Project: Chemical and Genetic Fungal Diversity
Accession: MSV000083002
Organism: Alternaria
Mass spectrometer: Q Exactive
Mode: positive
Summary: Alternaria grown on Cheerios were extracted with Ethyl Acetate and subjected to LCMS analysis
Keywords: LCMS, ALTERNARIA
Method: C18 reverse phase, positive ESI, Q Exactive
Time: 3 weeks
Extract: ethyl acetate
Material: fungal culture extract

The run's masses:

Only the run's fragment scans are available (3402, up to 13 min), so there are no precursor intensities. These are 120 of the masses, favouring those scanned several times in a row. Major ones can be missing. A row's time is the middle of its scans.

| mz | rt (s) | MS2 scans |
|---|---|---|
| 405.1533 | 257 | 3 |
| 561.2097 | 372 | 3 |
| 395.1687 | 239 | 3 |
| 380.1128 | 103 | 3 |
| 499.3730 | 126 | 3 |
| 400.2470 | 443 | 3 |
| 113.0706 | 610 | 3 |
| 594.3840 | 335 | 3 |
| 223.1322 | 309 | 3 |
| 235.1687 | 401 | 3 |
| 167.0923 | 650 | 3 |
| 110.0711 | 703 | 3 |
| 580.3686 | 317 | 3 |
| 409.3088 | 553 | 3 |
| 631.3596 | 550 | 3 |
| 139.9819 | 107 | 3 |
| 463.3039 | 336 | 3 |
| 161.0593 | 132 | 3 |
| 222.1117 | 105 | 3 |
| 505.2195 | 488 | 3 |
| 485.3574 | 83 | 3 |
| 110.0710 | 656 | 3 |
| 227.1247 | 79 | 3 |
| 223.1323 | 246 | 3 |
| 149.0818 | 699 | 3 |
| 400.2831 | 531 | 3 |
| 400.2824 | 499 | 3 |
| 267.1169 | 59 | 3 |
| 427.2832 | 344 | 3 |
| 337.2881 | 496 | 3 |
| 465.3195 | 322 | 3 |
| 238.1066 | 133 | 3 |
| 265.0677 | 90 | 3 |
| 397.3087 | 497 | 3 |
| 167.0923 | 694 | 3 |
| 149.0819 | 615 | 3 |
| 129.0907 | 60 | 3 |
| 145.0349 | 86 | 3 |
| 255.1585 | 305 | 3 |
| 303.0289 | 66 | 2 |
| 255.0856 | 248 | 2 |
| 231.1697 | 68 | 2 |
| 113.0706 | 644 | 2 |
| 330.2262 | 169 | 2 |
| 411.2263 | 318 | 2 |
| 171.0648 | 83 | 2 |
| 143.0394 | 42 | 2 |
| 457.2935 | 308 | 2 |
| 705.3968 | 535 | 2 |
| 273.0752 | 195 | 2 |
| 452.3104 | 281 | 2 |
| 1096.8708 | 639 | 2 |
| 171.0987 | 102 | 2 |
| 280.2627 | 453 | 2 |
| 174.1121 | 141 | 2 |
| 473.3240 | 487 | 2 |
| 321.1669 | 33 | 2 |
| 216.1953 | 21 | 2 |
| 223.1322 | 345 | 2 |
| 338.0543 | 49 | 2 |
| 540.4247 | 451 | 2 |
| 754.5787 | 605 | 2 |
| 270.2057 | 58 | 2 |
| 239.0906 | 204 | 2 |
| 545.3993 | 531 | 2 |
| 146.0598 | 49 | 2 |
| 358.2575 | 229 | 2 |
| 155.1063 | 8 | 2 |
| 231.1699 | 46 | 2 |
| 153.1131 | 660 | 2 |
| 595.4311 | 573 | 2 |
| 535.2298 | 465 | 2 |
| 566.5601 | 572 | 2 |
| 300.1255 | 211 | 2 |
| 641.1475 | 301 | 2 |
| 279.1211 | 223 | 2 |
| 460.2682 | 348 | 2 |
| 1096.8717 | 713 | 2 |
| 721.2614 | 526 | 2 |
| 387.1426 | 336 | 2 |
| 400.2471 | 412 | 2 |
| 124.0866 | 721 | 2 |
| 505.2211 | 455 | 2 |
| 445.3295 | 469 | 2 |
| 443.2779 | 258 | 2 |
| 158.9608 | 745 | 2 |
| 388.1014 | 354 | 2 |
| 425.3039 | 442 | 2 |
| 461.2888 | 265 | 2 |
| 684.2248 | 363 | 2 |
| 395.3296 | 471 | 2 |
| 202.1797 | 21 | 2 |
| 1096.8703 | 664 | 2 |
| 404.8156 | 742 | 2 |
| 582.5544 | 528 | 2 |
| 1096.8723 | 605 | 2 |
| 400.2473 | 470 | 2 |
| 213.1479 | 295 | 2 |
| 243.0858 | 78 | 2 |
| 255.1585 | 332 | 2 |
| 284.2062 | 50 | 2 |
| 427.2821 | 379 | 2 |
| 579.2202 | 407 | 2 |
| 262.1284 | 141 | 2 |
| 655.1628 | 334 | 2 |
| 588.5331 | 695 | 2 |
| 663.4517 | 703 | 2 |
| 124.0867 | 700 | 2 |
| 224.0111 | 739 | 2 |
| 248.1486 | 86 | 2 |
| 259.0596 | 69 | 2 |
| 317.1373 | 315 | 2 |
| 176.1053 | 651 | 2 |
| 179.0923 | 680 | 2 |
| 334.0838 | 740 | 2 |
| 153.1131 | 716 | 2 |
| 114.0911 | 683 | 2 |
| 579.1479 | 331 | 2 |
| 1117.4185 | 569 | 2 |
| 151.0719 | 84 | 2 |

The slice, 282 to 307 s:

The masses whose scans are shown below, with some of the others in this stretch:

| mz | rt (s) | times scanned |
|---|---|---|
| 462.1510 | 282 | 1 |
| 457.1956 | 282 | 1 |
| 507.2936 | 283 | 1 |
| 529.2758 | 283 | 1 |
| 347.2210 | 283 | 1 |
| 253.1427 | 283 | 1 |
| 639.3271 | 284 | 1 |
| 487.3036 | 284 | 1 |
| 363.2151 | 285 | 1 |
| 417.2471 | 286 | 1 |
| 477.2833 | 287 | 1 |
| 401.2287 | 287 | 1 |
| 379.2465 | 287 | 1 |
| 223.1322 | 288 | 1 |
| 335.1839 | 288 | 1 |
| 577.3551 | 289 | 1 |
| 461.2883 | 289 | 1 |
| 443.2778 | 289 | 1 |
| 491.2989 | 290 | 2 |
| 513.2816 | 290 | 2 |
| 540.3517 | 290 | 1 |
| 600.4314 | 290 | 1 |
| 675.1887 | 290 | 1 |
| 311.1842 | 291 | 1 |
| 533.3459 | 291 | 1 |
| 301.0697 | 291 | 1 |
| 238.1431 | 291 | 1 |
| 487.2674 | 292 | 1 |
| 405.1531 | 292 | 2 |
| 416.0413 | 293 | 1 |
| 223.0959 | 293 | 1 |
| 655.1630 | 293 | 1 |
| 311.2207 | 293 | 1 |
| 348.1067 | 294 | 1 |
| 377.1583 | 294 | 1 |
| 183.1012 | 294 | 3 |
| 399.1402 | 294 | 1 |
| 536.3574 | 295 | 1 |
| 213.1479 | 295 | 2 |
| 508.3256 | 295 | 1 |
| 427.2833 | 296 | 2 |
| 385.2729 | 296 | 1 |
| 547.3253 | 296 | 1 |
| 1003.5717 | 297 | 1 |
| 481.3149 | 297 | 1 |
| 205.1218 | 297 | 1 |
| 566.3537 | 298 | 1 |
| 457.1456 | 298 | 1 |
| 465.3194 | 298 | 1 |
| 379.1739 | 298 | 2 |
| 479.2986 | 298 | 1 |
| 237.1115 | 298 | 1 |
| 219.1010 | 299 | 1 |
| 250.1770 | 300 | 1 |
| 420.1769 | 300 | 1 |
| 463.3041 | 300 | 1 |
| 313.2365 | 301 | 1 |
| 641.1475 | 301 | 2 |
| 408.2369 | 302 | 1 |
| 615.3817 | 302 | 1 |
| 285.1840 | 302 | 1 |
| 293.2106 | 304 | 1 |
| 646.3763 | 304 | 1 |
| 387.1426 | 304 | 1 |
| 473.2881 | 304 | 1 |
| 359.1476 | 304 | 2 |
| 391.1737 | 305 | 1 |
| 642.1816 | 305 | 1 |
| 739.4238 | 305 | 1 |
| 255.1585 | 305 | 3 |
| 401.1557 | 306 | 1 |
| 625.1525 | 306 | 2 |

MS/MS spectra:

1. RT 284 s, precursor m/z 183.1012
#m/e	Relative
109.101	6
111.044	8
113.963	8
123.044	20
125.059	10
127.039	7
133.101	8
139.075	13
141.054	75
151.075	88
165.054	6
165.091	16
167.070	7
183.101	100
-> The ion is C10H15O3+.
Peak formulas, by exact mass: 109.101 = C8H13+; 111.044 = C6H7O2+; 123.044 = C7H7O2+; 125.059 = C7H9O2+; 127.039 = C6H7O3+; 139.075 = C8H11O2+; 141.054 = C7H9O3+; 151.075 = C9H11O2+; 165.091 = C10H13O2+; 167.070 = C9H11O3+; 183.101 = C10H15O3+ precursor

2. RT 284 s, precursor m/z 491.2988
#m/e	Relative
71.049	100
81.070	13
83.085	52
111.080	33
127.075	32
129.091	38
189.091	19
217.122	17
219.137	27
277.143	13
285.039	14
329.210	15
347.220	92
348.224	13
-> Ion formula probably C28H43O7+.
Peak formulas, by exact mass: 71.049 = C4H7O+; 81.070 = C6H9+; 83.085 = C6H11+; 111.080 = C7H11O+; 127.075 = C7H11O2+; 129.091 = C7H13O2+; 189.091 = C12H13O2+; 217.122 = C14H17O2+; 219.137 = C14H19O2+; 277.143 = C16H21O4+; 329.210 = C21H29O3+; 347.220 = C21H31O4+

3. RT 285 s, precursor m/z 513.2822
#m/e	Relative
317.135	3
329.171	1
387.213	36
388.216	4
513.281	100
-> C28H42NaO7+; most likely C28H42O7 as [M+Na]+. No structure assigned.
Peak formulas, by exact mass: 317.135 = C16H22NaO5+; 387.213 = C21H32NaO5+; 513.281 = C28H42NaO7+ precursor

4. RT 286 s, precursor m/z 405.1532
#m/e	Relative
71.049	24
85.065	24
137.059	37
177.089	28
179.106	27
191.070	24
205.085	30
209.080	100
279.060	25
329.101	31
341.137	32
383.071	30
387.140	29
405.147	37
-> C21H25O8+; most likely C21H24O8 as [M+H]+. No structure assigned.
Peak formulas, by exact mass: 71.049 = C4H7O+; 85.065 = C5H9O+; 137.059 = C8H9O2+; 179.106 = C11H15O2+; 191.070 = C11H11O3+; 205.085 = C12H13O3+; 209.080 = C11H13O4+; 329.101 = C18H17O6+; 341.137 = C20H21O5+
Chance of each structure for C21H24O8 [M+H]+: Albaspidin AA, CC(=O)C1=C(O)C(CC2=C(O)C(C)(C)C(=O)C(C(C)=O)=C2O)=C(O)C(C)(C)C1=O (6%); CCCC(=O)C1=C(O)CC(O)=C(CC2=C(O)C(C)(C)C(O)=C(C(C)=O)C2=O)C1=O (4%); COc1c(C)c(O)c(CC2=C(O)C(C)(C)C(=O)C(C(C)=O)=C2O)c(O)c1C(C)=O (3%); Mallotophenone, COc1c(C)c(O)c(C(C)=O)c(O)c1Cc1c(O)c(C(C)=O)c(O)c(C)c1OC (3%); something else (84%)

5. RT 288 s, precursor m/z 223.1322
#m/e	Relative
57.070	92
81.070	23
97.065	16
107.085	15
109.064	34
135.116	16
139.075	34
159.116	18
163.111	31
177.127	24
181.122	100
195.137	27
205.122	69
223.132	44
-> The ion is C13H19O3+.
Peak formulas, by exact mass: 57.070 = C4H9+; 81.070 = C6H9+; 97.065 = C6H9O+; 107.085 = C8H11+; 109.064 = C7H9O+; 135.116 = C10H15+; 139.075 = C8H11O2+; 159.116 = C12H15+; 163.111 = C11H15O+; 177.127 = C12H17O+; 181.122 = C11H17O2+; 195.137 = C12H19O2+; 205.122 = C13H17O2+; 223.132 = C13H19O3+ precursor

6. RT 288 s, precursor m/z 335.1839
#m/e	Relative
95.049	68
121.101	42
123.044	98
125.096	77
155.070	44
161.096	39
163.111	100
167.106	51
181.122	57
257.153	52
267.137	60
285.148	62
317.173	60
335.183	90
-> The ion is C19H27O5+.
Peak formulas, by exact mass: 95.049 = C6H7O+; 121.101 = C9H13+; 123.044 = C7H7O2+; 125.096 = C8H13O+; 155.070 = C8H11O3+; 161.096 = C11H13O+; 163.111 = C11H15O+; 167.106 = C10H15O2+; 181.122 = C11H17O2+; 257.153 = C17H21O2+; 267.137 = C18H19O2+; 285.148 = C18H21O3+; 317.173 = C19H25O4+; 335.183 = C19H27O5+ precursor

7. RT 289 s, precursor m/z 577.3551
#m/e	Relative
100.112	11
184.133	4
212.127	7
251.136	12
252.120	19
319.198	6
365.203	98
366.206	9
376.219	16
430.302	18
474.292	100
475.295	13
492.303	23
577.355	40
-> C28H50N4NaO7+; most likely C28H50N4O7 as [M+Na]+. No structure assigned.
Peak formulas, by exact mass: 100.112 = C6H14N+; 184.133 = C10H18NO2+; 212.127 = C11H18NO3+; 251.136 = C11H20N2NaO3+; 252.120 = C11H19NNaO4+; 376.219 = C18H31N3NaO4+; 430.302 = C23H41N3NaO3+; 474.292 = C24H41N3NaO5+; 492.303 = C24H43N3NaO6+; 577.355 = C28H50N4NaO7+ precursor

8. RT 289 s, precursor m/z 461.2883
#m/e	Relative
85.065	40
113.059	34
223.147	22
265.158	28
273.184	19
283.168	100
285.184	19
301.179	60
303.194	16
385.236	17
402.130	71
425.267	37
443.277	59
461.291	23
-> The ion is C27H41O6+.
Peak formulas, by exact mass: 85.065 = C5H9O+; 113.059 = C6H9O2+; 223.147 = C17H19+; 273.184 = C18H25O2+; 283.168 = C19H23O2+; 285.184 = C19H25O2+; 301.179 = C19H25O3+; 303.194 = C19H27O3+; 385.236 = C24H33O4+; 425.267 = C27H37O4+; 443.277 = C27H39O5+; 461.291 = C27H41O6+ precursor

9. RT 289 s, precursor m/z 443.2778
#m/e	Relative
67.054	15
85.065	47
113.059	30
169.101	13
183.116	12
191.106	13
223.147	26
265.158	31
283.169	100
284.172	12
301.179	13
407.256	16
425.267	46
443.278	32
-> The ion is C27H39O5+.
Peak formulas, by exact mass: 67.054 = C5H7+; 85.065 = C5H9O+; 113.059 = C6H9O2+; 169.101 = C13H13+; 183.116 = C14H15+; 191.106 = C12H15O2+; 223.147 = C17H19+; 265.158 = C19H21O+; 283.169 = C19H23O2+; 301.179 = C19H25O3+; 407.256 = C27H35O3+; 425.267 = C27H37O4+; 443.278 = C27H39O5+ precursor

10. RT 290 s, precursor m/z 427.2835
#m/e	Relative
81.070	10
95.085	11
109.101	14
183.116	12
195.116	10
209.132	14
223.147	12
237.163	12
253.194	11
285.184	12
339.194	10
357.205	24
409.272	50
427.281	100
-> The ion is C27H39O4+. This scan alone may not settle the call.
Peak formulas, by exact mass: 81.070 = C6H9+; 95.085 = C7H11+; 109.101 = C8H13+; 183.116 = C14H15+; 195.116 = C15H15+; 209.132 = C16H17+; 223.147 = C17H19+; 237.163 = C18H21+; 253.194 = C19H25+; 285.184 = C19H25O2+; 339.194 = C22H27O3+; 357.205 = C22H29O4+; 409.272 = C27H37O3+; 427.281 = C27H39O4+ precursor

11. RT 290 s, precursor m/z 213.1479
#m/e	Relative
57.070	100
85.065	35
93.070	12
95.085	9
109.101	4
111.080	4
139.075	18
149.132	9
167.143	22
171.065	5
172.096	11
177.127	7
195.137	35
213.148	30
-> C12H21O3+; most likely C12H20O3 as [M+H]+. No structure assigned.
Peak formulas, by exact mass: 57.070 = C4H9+; 85.065 = C5H9O+; 93.070 = C7H9+; 95.085 = C7H11+; 111.080 = C7H11O+; 139.075 = C8H11O2+; 149.132 = C11H17+; 167.143 = C11H19O+; 177.127 = C12H17O+; 195.137 = C12H19O2+; 213.148 = C12H21O3+ precursor

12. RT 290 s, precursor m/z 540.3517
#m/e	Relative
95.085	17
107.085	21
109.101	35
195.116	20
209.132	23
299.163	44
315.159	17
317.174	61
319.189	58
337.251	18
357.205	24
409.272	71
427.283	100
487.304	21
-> C29H50NO8+; most likely C29H46O8 as [M+NH4]+. No structure assigned.
Peak formulas, by exact mass: 95.085 = C7H11+; 107.085 = C8H11+; 109.101 = C8H13+; 195.116 = C15H15+; 209.132 = C16H17+; 319.189 = C19H27O4+; 409.272 = C27H37O3+; 427.283 = C27H39O4+; 487.304 = C29H43O6+

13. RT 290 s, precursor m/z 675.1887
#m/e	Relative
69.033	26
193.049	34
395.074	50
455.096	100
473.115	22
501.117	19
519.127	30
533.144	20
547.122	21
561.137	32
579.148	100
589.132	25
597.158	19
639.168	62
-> C32H35O16+; most likely C32H34O16 as [M+H]+. No structure assigned.
Peak formulas, by exact mass: 69.033 = C4H5O+; 193.049 = C10H9O4+; 395.074 = C21H15O8+; 455.096 = C23H19O10+; 533.144 = C29H25O10+; 547.122 = C29H23O11+; 561.137 = C30H25O11+; 579.148 = C30H27O12+; 589.132 = C31H25O12+; 597.158 = C30H29O13+; 639.168 = C32H31O14+
Chance of each structure for C32H34O16 [M+H]+: COC(=O)C12Oc3ccc(-c4ccc5c(c4O)C(=O)C4(O)C(O)CC(C)C(O)C4(C(=O)OC)O5)c(O)c3C(=O)C1(O)C(O)CC(C)C2O (15%); COC(=O)C1(C(O)C(C)CC(=O)O)CC(=O)c2c(ccc(-c3ccc(O)c4c3OC(C(=O)OC)(C(O)C(C)CC(=O)O)CC4=O)c2O)O1 (7%); COC(=O)C1(C(O)C(C)CC(=O)O)CC(=O)c2c(ccc(-c3ccc4c(c3O)C(=O)CC(C(=O)OC)(C(O)C(C)CC(=O)O)O4)c2O)O1 (7%); something else (71%)

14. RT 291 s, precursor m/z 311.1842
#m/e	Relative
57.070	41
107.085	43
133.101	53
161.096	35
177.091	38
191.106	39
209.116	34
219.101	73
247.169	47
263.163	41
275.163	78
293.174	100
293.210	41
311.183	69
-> The ion is C17H27O5+.
Peak formulas, by exact mass: 57.070 = C4H9+; 107.085 = C8H11+; 133.101 = C10H13+; 161.096 = C11H13O+; 177.091 = C11H13O2+; 191.106 = C12H15O2+; 209.116 = C12H17O3+; 247.169 = C16H23O2+; 263.163 = C16H23O3+; 275.163 = C17H23O3+; 293.174 = C17H25O4+; 311.183 = C17H27O5+ precursor

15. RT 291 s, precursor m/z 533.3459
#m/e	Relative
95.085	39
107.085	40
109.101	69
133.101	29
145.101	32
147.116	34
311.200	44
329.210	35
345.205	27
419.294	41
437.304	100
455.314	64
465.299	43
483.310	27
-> The ion is C31H49O7+.
Peak formulas, by exact mass: 95.085 = C7H11+; 107.085 = C8H11+; 109.101 = C8H13+; 133.101 = C10H13+; 145.101 = C11H13+; 147.116 = C11H15+; 311.200 = C21H27O2+; 329.210 = C21H29O3+; 345.205 = C21H29O4+; 419.294 = C29H39O2+; 437.304 = C29H41O3+; 455.314 = C29H43O4+; 465.299 = C30H41O4+; 483.310 = C30H43O5+

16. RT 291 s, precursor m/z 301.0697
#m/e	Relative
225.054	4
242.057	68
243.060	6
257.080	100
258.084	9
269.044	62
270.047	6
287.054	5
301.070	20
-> The ion is C16H13O6+.
Peak formulas, by exact mass: 242.057 = C14H10O4+•; 257.080 = C15H13O4+; 269.044 = C15H9O5+; 287.054 = C15H11O6+; 301.070 = C16H13O6+ precursor

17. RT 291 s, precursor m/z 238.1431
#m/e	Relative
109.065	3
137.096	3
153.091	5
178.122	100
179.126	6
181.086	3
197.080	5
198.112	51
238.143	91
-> The ion is C13H20NO3+.
Peak formulas, by exact mass: 153.091 = C9H13O2+; 178.122 = C11H16NO+; 198.112 = C10H16NO3+; 238.143 = C13H20NO3+ precursor

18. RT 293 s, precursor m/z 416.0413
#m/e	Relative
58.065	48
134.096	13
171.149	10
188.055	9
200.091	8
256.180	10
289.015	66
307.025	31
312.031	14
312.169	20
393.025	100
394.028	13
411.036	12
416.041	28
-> Low-mass fragments fit 171.149 C9H19N2O+, 134.096 C9H12N+, 58.065 C3H8N+.

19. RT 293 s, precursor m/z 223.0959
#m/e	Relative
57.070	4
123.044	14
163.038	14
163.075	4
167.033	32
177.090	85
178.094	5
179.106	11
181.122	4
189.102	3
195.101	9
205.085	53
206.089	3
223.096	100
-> C12H15O4+; most likely C12H14O4 as [M+H]+. No structure assigned.
Peak formulas, by exact mass: 57.070 = C4H9+; 123.044 = C7H7O2+; 163.038 = C9H7O3+; 163.075 = C10H11O2+; 167.033 = C8H7O4+; 177.090 = C11H13O2+; 179.106 = C11H15O2+; 195.101 = C11H15O3+; 205.085 = C12H13O3+; 223.096 = C12H15O4+ precursor
Chance of each structure for C12H14O4 [M+H]+: 3-butyl-6,7-dihydroxy-3H-2-benzofuran-1-one, CCCCC1OC(=O)c2c1ccc(O)c2O (7%); 3-butyl-4,7-dihydroxy-3H-2-benzofuran-1-one, CCCCC1OC(=O)c2c(O)ccc(O)c21 (5%); 6,8-dihydroxy-3-propyl-3,4-dihydroisochromen-1-one, CCCC1Cc2cc(O)cc(O)c2C(=O)O1 (in silico) (4%); something else (84%)

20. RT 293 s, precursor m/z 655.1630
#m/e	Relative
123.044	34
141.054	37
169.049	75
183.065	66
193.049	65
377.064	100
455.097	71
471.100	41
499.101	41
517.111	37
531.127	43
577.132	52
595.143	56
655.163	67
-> C32H31O15+; most likely C32H30O15 as [M+H]+. No structure assigned.
Peak formulas, by exact mass: 123.044 = C7H7O2+; 141.054 = C7H9O3+; 169.049 = C8H9O4+; 183.065 = C9H11O4+; 193.049 = C10H9O4+; 377.064 = C21H13O7+; 455.097 = C23H19O10+; 517.111 = C28H21O10+; 531.127 = C29H23O10+; 577.132 = C30H25O12+; 595.143 = C30H27O13+; 655.163 = C32H31O15+ precursor

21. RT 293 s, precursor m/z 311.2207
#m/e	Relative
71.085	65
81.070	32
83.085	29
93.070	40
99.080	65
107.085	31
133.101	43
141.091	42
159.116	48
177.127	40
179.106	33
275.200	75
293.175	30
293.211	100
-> The ion is C18H31O4+.
Peak formulas, by exact mass: 71.085 = C5H11+; 81.070 = C6H9+; 83.085 = C6H11+; 93.070 = C7H9+; 99.080 = C6H11O+; 107.085 = C8H11+; 133.101 = C10H13+; 141.091 = C8H13O2+; 159.116 = C12H15+; 177.127 = C12H17O+; 179.106 = C11H15O2+; 275.200 = C18H27O2+; 293.211 = C18H29O3+

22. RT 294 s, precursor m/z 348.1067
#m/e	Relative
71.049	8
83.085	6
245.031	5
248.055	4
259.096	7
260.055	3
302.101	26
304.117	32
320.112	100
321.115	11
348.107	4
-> C17H18NO7+; most likely C17H17NO7 as [M+H]+. No structure assigned.
Peak formulas, by exact mass: 71.049 = C4H7O+; 83.085 = C6H11+; 259.096 = C15H15O4+; 302.101 = C16H16NO5+; 304.117 = C16H18NO5+; 320.112 = C16H18NO6+; 348.107 = C17H18NO7+ precursor

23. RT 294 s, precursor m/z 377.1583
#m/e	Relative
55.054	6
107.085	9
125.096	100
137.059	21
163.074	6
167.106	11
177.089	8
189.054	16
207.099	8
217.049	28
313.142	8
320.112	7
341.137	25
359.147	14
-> The ion is C20H25O7+.
Peak formulas, by exact mass: 55.054 = C4H7+; 107.085 = C8H11+; 125.096 = C8H13O+; 137.059 = C8H9O2+; 163.074 = C10H11O2+; 167.106 = C10H15O2+; 189.054 = C11H9O3+; 217.049 = C12H9O4+; 313.142 = C19H21O4+; 341.137 = C20H21O5+; 359.147 = C20H23O6+

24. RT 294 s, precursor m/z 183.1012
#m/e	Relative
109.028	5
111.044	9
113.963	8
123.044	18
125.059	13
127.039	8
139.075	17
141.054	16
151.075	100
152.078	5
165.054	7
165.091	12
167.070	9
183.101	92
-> The ion is C10H15O3+.
Peak formulas, by exact mass: 109.028 = C6H5O2+; 111.044 = C6H7O2+; 123.044 = C7H7O2+; 125.059 = C7H9O2+; 127.039 = C6H7O3+; 139.075 = C8H11O2+; 141.054 = C7H9O3+; 151.075 = C9H11O2+; 165.091 = C10H13O2+; 167.070 = C9H11O3+; 183.101 = C10H15O3+ precursor

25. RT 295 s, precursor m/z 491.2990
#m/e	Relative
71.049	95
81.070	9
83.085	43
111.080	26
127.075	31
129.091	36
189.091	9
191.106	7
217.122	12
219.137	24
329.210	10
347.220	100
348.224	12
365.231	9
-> Appears at about the same time as scan 3, and the two masses fit one molecule, C28H42O7, as [M+Na]+ there and [M+H]+ here. That would make the ion C28H43O7+.
Peak formulas, by exact mass: 71.049 = C4H7O+; 81.070 = C6H9+; 83.085 = C6H11+; 111.080 = C7H11O+; 127.075 = C7H11O2+; 129.091 = C7H13O2+; 189.091 = C12H13O2+; 191.106 = C12H15O2+; 217.122 = C14H17O2+; 219.137 = C14H19O2+; 329.210 = C21H29O3+; 347.220 = C21H31O4+; 365.231 = C21H33O5+

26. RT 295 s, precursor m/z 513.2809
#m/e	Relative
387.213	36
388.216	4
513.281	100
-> Ion formula probably C28H42NaO7+.
Peak formulas, by exact mass: 387.213 = C21H32NaO5+; 513.281 = C28H42NaO7+ precursor

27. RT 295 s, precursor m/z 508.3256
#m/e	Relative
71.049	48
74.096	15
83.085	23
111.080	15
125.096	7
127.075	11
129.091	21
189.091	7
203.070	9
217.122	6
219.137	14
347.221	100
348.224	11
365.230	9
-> Ion formula probably C28H46NO7+.
Peak formulas, by exact mass: 71.049 = C4H7O+; 83.085 = C6H11+; 111.080 = C7H11O+; 125.096 = C8H13O+; 127.075 = C7H11O2+; 129.091 = C7H13O2+; 189.091 = C12H13O2+; 203.070 = C12H11O3+; 217.122 = C14H17O2+; 219.137 = C14H19O2+; 347.221 = C21H31O4+; 365.230 = C21H33O5+

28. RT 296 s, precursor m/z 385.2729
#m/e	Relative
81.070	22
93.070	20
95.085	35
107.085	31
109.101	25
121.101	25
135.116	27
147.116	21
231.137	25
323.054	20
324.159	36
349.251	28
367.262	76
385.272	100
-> The ion is C25H37O3+.
Peak formulas, by exact mass: 81.070 = C6H9+; 93.070 = C7H9+; 95.085 = C7H11+; 107.085 = C8H11+; 109.101 = C8H13+; 121.101 = C9H13+; 135.116 = C10H15+; 147.116 = C11H15+; 231.137 = C15H19O2+; 349.251 = C25H33O+; 367.262 = C25H35O2+; 385.272 = C25H37O3+ precursor

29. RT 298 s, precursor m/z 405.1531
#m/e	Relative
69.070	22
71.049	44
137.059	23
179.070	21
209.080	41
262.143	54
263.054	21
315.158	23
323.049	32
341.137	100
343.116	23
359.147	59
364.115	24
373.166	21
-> Mass differences fit CH2O2 to 359.147, CH2O2 + H2O to 341.137. Low-mass fragments fit 71.049 C4H7O+, 69.070 C5H9+.

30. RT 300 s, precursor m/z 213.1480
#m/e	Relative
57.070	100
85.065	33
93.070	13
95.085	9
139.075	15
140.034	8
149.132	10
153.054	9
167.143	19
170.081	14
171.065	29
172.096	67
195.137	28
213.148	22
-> The ion is C12H21O3+.
Peak formulas, by exact mass: 57.070 = C4H9+; 85.065 = C5H9O+; 93.070 = C7H9+; 95.085 = C7H11+; 139.075 = C8H11O2+; 149.132 = C11H17+; 167.143 = C11H19O+; 195.137 = C12H19O2+; 213.148 = C12H21O3+ precursor

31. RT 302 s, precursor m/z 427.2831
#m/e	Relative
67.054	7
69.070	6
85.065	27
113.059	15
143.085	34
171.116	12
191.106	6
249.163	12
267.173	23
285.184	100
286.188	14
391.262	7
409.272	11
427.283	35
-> The ion is C27H39O4+. May be an in-source fragment.
Peak formulas, by exact mass: 67.054 = C5H7+; 69.070 = C5H9+; 85.065 = C5H9O+; 113.059 = C6H9O2+; 143.085 = C11H11+; 171.116 = C13H15+; 191.106 = C12H15O2+; 249.163 = C19H21+; 267.173 = C19H23O+; 285.184 = C19H25O2+; 391.262 = C27H35O2+; 409.272 = C27H37O3+; 427.283 = C27H39O4+ precursor

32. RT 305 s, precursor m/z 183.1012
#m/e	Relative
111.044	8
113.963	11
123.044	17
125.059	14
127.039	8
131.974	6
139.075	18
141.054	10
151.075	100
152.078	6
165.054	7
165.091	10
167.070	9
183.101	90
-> C10H15O3+; most likely C10H14O3 as [M+H]+. No structure assigned.
Peak formulas, by exact mass: 111.044 = C6H7O2+; 123.044 = C7H7O2+; 125.059 = C7H9O2+; 127.039 = C6H7O3+; 139.075 = C8H11O2+; 141.054 = C7H9O3+; 151.075 = C9H11O2+; 165.091 = C10H13O2+; 167.070 = C9H11O3+; 183.101 = C10H15O3+ precursor

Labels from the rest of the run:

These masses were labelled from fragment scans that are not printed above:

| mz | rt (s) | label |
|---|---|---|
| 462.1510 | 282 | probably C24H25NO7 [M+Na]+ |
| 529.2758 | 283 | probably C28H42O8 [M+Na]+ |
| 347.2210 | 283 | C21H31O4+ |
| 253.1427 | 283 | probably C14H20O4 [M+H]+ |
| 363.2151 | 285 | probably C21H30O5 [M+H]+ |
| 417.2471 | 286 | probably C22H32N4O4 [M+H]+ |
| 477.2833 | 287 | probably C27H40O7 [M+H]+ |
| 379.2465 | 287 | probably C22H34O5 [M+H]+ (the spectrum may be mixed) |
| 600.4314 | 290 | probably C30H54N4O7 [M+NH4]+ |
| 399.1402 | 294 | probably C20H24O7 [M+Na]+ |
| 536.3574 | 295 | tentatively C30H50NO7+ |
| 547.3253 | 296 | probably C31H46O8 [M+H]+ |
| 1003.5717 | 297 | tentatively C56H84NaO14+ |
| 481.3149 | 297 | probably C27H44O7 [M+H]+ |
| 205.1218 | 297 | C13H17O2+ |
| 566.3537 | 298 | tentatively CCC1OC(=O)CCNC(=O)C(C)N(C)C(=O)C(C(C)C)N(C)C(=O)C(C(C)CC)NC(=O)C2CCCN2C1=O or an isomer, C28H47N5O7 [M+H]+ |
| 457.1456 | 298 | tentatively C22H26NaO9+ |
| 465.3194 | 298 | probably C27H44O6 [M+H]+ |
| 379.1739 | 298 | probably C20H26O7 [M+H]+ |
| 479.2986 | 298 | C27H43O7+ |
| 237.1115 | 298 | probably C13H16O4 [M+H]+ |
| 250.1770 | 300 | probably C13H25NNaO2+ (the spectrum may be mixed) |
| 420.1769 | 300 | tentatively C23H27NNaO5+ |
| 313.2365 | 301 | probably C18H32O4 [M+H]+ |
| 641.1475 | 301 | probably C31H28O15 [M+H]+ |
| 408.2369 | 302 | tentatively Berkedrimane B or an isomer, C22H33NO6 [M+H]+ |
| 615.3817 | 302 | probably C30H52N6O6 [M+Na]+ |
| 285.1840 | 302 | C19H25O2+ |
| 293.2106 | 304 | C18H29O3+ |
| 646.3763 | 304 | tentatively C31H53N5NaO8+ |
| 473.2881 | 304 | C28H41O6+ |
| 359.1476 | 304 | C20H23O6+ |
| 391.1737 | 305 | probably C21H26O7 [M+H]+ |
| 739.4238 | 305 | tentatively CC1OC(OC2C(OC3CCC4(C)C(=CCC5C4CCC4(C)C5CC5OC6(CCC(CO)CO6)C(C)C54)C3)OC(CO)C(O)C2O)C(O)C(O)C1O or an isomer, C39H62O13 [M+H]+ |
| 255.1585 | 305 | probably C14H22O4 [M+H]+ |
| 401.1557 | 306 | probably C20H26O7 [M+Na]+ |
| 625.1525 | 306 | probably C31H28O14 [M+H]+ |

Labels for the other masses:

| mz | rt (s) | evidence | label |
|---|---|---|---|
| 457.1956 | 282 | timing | probably [M+NH4]+ of the molecule that gives 462.1510 (C24H25NO7) |
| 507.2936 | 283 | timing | probably [M+H]+ of the molecule that gives 529.2758 (C28H42O8) |
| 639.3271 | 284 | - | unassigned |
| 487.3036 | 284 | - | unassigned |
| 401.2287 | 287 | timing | probably [M+Na]+ of the molecule that gives 379.2465 (C22H34O5) |
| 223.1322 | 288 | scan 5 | C13H19O3+ |
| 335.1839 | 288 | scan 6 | C19H27O5+ |
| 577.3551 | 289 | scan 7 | probably C28H50N4O7 [M+Na]+ |
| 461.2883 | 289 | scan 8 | C27H41O6+ |
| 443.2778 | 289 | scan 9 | C27H39O5+ |
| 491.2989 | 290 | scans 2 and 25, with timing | probably [M+H]+ of the molecule that gives 513.2816 (C28H42O7) |
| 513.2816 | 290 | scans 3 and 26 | probably C28H42O7 [M+Na]+ |
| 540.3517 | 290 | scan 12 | probably C29H46O8 [M+NH4]+ |
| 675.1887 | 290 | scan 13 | probably C32H34O16 [M+H]+ |
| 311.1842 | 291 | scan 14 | C17H27O5+ |
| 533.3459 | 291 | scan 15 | C31H49O7+ |
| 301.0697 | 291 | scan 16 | C16H13O6+ |
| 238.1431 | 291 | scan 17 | C13H20NO3+ |
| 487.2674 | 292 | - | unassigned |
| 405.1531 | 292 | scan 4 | probably C21H24O8 [M+H]+ |
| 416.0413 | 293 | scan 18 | unassigned |
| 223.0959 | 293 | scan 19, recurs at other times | probably C12H14O4 [M+H]+ (perhaps background, or a peak's tail) |
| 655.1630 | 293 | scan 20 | probably C32H30O15 [M+H]+ |
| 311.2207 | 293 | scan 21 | C18H31O4+ |
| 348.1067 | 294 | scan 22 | probably C17H17NO7 [M+H]+ |
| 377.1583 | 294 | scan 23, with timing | probably [M+H]+ of the molecule that gives 399.1402 (C20H24O7) |
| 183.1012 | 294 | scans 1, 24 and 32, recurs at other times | probably C10H14O3 [M+H]+ (perhaps background, or a peak's tail) |
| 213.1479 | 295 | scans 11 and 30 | probably C12H20O3 [M+H]+ |
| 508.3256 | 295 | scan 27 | tentatively C28H46NO7+ |
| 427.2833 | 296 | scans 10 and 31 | probably C27H39O4+ |
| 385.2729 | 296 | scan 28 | C25H37O3+ |
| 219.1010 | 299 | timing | probably [M+H-H2O]+ of the molecule that gives 237.1115 (C13H16O4) |
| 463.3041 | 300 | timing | probably [M+H-H2O]+ of the molecule that gives 481.3149 (C27H44O7) |
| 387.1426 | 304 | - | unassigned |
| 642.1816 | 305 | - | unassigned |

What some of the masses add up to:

- At 282 s, 2 masses probably come from one molecule, C24H25NO7: 462.1510 [M+Na]+ and 457.1956 [M+NH4]+.
- At 283 s, 2 masses probably come from one molecule, C28H42O8: 529.2758 [M+Na]+ and 507.2936 [M+H]+.
- At 287 s, 2 masses probably come from one molecule, C22H34O5: 379.2465 [M+H]+ and 401.2287 [M+Na]+.
- At 290 s, 2 masses probably come from one molecule, C28H42O7: 513.2816 [M+Na]+ and 491.2989 [M+H]+.
- At 294 s, 2 masses probably come from one molecule, C20H24O7: 399.1402 [M+Na]+ and 377.1583 [M+H]+.
- At 297 s, 2 masses probably come from one molecule, C27H44O7: 481.3149 [M+H]+ and 463.3041 [M+H-H2O]+.
- At 298 s, 2 masses probably come from one molecule, C13H16O4: 237.1115 [M+H]+ and 219.1010 [M+H-H2O]+.